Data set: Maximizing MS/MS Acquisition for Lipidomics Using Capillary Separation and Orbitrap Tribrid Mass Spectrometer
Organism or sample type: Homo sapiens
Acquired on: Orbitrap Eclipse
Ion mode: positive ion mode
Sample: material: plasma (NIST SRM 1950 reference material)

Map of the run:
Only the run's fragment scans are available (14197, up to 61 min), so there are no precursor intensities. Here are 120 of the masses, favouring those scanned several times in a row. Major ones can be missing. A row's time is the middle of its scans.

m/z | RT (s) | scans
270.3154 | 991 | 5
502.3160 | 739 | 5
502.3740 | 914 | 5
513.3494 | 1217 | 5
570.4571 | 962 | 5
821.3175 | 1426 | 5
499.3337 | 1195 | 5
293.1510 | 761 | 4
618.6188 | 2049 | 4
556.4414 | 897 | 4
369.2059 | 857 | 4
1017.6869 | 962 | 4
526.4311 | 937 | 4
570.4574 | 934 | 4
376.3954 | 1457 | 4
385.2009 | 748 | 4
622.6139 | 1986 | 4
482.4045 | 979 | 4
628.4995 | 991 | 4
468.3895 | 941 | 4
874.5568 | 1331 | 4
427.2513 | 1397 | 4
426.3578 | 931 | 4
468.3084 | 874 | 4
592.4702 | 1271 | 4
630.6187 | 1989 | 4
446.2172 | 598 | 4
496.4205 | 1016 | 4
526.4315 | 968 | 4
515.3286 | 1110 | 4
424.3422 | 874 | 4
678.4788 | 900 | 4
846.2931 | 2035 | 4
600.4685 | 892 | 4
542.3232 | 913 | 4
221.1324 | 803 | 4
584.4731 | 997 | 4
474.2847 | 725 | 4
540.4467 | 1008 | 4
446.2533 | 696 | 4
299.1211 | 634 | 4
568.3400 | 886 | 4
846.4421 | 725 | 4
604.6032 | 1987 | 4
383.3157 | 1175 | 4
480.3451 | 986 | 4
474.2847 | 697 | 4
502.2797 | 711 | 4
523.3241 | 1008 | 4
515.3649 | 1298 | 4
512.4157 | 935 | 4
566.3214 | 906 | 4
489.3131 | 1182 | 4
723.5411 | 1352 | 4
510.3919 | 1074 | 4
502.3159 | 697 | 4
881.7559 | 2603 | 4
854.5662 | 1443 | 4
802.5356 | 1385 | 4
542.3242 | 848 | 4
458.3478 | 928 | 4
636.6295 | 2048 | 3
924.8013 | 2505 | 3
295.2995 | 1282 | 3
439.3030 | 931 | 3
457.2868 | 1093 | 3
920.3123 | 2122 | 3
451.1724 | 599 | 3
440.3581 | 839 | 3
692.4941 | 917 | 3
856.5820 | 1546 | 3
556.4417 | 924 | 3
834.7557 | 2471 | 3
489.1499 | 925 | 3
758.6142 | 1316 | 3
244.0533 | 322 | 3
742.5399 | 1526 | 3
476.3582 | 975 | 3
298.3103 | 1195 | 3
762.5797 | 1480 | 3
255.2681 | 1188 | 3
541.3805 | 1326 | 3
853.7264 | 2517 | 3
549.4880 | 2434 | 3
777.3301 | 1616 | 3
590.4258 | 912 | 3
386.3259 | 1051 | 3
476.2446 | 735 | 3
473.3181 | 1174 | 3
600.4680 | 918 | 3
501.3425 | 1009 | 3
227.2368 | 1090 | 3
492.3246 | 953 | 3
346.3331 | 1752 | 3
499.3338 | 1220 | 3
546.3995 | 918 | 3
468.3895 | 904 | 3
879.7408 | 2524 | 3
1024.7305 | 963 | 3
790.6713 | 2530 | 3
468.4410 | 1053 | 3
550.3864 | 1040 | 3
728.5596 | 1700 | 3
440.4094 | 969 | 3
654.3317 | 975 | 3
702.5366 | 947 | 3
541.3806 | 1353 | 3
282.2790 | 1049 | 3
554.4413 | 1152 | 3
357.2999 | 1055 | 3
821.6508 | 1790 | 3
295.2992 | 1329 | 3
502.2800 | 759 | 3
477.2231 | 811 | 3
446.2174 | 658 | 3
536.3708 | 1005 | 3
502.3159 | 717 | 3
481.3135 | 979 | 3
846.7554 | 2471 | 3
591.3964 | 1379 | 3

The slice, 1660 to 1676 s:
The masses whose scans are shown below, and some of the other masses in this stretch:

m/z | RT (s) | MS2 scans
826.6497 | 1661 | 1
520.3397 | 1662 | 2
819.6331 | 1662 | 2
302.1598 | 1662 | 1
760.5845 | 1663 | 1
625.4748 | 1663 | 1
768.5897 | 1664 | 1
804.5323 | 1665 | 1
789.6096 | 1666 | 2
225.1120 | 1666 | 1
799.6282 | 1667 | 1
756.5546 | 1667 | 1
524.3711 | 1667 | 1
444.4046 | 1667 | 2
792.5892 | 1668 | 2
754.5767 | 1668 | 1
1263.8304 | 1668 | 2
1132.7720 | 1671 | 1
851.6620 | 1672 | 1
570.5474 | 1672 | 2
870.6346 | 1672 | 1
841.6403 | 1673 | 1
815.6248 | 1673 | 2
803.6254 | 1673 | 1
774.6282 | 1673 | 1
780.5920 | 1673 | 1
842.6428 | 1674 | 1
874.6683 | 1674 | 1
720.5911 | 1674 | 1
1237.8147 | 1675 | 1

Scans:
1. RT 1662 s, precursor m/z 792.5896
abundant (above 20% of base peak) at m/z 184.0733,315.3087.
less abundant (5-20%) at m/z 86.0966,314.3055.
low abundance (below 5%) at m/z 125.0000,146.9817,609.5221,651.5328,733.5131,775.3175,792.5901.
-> [M+H]+ of PC O-38:6, C46H82NO7P.
Annotated peaks:
  792.5901: C46H83NO7P+ precursor
  314.3055: C19H40NO2+
  184.0733: C5H15NO4P+
  86.0966: C5H12N+

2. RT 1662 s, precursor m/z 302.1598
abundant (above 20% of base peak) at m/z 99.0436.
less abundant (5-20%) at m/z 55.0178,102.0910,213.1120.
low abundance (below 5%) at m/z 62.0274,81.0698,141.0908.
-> Composition C14H24NO6+; not identified further.
Annotated peaks:
  213.1120: C11H17O4+ (loss of C3H7NO2)
  141.0908: C8H13O2+
  99.0436: C5H7O2+
  55.0178: C3H3O+

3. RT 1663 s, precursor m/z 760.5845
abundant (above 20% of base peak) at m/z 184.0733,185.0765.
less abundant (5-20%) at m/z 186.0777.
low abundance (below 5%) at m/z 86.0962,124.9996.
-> PC 34:1, C42H82NO8P, [M+H]+; phosphatidylcholine by its class-specific fragments. Sum composition; the individual chains are not resolved.
Annotated peaks:
  184.0733: C5H15NO4P+

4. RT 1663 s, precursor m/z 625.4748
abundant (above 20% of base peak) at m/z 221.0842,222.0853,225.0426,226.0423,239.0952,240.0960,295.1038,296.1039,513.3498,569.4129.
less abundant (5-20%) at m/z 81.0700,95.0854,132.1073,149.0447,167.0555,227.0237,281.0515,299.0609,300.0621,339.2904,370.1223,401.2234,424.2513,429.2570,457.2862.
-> Fragments with one fitting formula: 167.0555 C6H7N4O2+, 95.0854 C7H11+, 81.0700 C6H9+.

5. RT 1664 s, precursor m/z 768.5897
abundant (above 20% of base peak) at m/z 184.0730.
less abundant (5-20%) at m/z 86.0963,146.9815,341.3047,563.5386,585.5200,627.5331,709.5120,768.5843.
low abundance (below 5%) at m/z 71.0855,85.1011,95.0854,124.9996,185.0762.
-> Ion formula probably C44H83NO7P+. Class: Glycerophospholipids. This scan alone may not settle the call.
Annotated peaks:
  768.5843: C44H83NO7P+ precursor
  709.5120: C41H74O7P+ (loss of C3H9N)
  627.5331: C41H71O4+
  563.5386: C37H71O3+
  341.3047: C21H41O3+
  184.0730: C5H15NO4P+
  86.0963: C5H12N+

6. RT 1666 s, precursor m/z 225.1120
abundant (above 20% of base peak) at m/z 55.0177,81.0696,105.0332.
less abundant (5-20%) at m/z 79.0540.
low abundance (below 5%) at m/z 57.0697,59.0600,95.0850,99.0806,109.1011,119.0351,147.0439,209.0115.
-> Ion C12H17O4+, likely [M+H]+ of C12H16O4; structure open.
Annotated peaks:
  105.0332: C7H5O+
  81.0696: C6H9+
  79.0540: C6H7+
  55.0177: C3H3O+
Possible structures for C12H16O4 [M+H]+ (probability):
  (2-prop-2-enoyloxycyclohexyl) prop-2-enoate, C=CC(=O)OC1CCCCC1OC(=O)C=C: 0.10
  (4-prop-2-enoyloxycyclohexyl) prop-2-enoate, C=CC(=O)OC1CCC(OC(=O)C=C)CC1: 0.08
  (3-prop-2-enoyloxycyclohexyl) prop-2-enoate, C=CC(=O)OC1CCCC(OC(=O)C=C)C1: 0.03
  none of these: 0.79

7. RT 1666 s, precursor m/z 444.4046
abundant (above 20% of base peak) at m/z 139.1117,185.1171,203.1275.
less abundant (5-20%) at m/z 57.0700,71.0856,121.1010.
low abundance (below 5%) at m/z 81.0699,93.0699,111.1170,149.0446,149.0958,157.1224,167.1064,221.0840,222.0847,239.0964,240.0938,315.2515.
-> Composition C26H54NO4+; not identified further.
Annotated peaks:
  203.1275: C10H19O4+
  185.1171: C10H17O3+
  139.1117: C9H15O+
  121.1010: C9H13+
  71.0856: C5H11+
  57.0700: C4H9+

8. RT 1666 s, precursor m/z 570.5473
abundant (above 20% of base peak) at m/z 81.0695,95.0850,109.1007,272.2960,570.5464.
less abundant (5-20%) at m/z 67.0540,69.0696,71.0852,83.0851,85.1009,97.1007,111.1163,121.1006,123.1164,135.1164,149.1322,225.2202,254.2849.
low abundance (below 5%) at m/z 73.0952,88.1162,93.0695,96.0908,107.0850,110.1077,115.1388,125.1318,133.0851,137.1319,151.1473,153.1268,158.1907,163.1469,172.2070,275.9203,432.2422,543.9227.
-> Fragments with one fitting formula: 153.1268 C10H17O+, 151.1473 C11H19+, 149.1322 C11H17+, 137.1319 C10H17+, 135.1164 C10H15+, 125.1318 C9H17+, 123.1164 C9H15+, 121.1006 C9H13+, 111.1163 C8H15+, 109.1007 C8H13+, 107.0850 C8H11+, 97.1007 C7H13+, 95.0850 C7H11+, 93.0695 C7H9+, 85.1009 C6H13+, 83.0851 C6H11+, 81.0695 C6H9+, 71.0852 C5H11+, 69.0696 C5H9+, 67.0540 C5H7+.

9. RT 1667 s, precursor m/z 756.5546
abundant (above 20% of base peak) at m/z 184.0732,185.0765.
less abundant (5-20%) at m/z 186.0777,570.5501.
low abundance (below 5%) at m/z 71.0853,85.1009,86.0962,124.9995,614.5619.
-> Level 3: PC 34:3 | C42H78NO8P | [M+H]+.
Annotated peaks:
  184.0732: C5H15NO4P+

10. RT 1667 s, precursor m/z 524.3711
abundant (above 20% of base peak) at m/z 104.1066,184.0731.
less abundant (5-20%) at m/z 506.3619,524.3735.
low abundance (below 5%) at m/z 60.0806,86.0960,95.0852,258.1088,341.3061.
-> Lipid: LPC 18:0 (C26H54NO7P, [M+H]+). Branching and the place of the chain on the backbone are not determined.
Annotated peaks:
  524.3735: C26H55NO7P+ precursor
  184.0731: C5H15NO4P+
  104.1066: C5H14NO+
  86.0960: C5H12N+

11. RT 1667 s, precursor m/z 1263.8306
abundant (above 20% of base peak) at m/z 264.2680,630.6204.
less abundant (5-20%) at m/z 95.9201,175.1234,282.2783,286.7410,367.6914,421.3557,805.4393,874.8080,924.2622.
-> Ion formula probably C65H119N2O21+.
Annotated peaks:
  805.4393: C36H69O19+
  421.3557: C29H45N2+
  282.2783: C18H36NO+
  264.2680: C18H34N+
  175.1234: C11H15N2+
Possible structures for C65H118N2O21 [M+H]+ (probability):
  GM3 d18:1/24:1, CCCCCCCCC=CCCCCCCCCCCCCCC(=O)NC(COC1OC(CO)C(OC2OC(CO)C(O)C(OC3(C(=O)O)CC(O)C(NC(C)=O)C(C(O)C(O)CO)O3)C2O)C(O)C1O)C(O)C=CCCCCCCCCCCCCC: 0.37
  GM3 d20:0/22:2, CCCCCC=CCC=CCCCCCCCCCCCC(=O)NC(COC1OC(CO)C(OC2OC(CO)C(O)C(OC3(C(=O)O)CC(O)C(NC(C)=O)C(C(O)C(O)CO)O3)C2O)C(O)C1O)C(O)CCCCCCCCCCCCCCCCC: 0.04
  none of these: 0.59

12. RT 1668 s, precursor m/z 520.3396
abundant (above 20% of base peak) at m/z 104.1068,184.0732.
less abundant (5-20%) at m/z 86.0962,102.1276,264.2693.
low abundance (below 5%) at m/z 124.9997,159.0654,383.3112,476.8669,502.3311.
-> LPC 18:2, C26H50NO7P, [M+H]+; lysophosphatidylcholine by its class-specific fragments.
Annotated peaks:
  184.0732: C5H15NO4P+
  104.1068: C5H14NO+
  102.1276: C6H16N+
  86.0962: C5H12N+

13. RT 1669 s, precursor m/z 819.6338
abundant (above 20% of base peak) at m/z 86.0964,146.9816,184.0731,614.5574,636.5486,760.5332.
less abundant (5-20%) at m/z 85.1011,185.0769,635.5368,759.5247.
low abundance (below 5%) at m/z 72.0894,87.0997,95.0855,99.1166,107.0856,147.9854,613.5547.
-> Fragments with one fitting formula: 86.0964 C5H12N+, 85.1011 C6H13+.

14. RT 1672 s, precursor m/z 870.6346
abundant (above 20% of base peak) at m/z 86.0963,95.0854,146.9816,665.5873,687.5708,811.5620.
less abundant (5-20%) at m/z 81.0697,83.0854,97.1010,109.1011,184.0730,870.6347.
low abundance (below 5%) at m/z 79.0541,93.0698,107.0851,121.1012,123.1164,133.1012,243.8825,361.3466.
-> Fragments with one fitting formula: 109.1011 C8H13+, 97.1010 C7H13+, 95.0854 C7H11+, 86.0963 C5H12N+, 83.0854 C6H11+, 81.0697 C6H9+.

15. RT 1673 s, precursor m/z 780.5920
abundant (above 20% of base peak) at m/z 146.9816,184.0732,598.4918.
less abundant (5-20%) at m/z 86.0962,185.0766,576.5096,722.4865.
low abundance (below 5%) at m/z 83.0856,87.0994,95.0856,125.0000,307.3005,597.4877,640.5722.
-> Ion formula probably C45H83NO7P+.
Annotated peaks:
  598.4918: C39H66O4+•
  576.5096: C33H71NO4P+
  184.0732: C5H15NO4P+
  86.0962: C5H12N+

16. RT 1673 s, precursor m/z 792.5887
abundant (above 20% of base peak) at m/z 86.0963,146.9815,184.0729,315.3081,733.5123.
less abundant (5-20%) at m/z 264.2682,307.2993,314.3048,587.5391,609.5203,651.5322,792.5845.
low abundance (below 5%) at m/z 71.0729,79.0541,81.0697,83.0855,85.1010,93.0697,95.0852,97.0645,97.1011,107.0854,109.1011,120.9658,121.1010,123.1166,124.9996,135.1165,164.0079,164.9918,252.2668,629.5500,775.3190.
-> Ion formula probably C44H84NNaO7P+.
Annotated peaks:
  792.5845: C44H84NNaO7P+ precursor
  733.5123: C41H75NaO7P+ (loss of C3H9N)
  587.5391: C39H71O3+
  314.3048: C19H40NO2+
  307.2993: C21H39O+
  264.2682: C18H34N+
  146.9815: C2H5NaO4P+
  95.0852: C7H11+
  86.0963: C5H12N+

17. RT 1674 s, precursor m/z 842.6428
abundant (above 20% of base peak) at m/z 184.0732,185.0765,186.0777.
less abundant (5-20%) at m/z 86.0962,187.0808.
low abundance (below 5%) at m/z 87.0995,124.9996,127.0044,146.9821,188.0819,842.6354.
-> Ion formula probably C47H90N2O8P+.

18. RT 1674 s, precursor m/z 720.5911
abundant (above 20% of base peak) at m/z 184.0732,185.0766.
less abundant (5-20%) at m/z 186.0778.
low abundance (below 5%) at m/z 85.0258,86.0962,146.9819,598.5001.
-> Likely the lipid PC O-32:0 (C40H82NO7P, [M+H]+).
Annotated peaks:
  184.0732: C5H15NO4P+
  86.0962: C5H12N+

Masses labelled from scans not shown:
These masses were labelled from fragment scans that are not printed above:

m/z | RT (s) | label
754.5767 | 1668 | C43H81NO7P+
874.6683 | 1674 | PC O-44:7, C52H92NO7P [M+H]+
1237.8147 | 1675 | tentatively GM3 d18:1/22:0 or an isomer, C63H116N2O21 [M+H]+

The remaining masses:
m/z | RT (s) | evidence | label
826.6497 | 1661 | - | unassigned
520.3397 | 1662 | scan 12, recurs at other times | LPC 18:2, C26H50NO7P [M+H]+ (perhaps background, or a peak's tail)
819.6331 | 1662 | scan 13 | unassigned
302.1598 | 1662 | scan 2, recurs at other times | C14H24NO6+ (perhaps background, or a peak's tail)
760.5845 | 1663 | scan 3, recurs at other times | PC 34:1, C42H82NO8P [M+H]+ (perhaps background, or a peak's tail)
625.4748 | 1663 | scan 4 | unassigned
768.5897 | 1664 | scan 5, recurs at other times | tentatively C44H83NO7P+ (perhaps background, or a peak's tail)
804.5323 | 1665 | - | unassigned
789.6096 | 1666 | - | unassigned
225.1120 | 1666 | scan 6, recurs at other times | probably C12H16O4 [M+H]+ (perhaps background, or a peak's tail)
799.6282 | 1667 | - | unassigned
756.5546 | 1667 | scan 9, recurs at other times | PC 34:3, C42H78NO8P [M+H]+ (perhaps background, or a peak's tail)
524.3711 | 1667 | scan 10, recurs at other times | LPC 18:0, C26H54NO7P [M+H]+ (perhaps background, or a peak's tail)
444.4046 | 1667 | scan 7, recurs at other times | C26H54NO4+ (perhaps background, or a peak's tail)
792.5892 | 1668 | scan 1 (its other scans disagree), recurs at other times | PC O-38:6, C46H82NO7P [M+H]+ (perhaps background, or a peak's tail)
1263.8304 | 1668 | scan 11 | tentatively C65H119N2O21+
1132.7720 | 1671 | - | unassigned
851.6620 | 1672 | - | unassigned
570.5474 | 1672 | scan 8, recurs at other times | unassigned (perhaps background, or a peak's tail)
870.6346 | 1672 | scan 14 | unassigned
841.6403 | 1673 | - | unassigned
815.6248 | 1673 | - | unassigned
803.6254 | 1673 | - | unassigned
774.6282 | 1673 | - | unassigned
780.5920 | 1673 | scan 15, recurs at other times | tentatively C45H83NO7P+ (perhaps background, or a peak's tail)
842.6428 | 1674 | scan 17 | perhaps an isotope peak of C47H90N2O8P+
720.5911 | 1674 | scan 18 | likely PC O-32:0, C40H82NO7P [M+H]+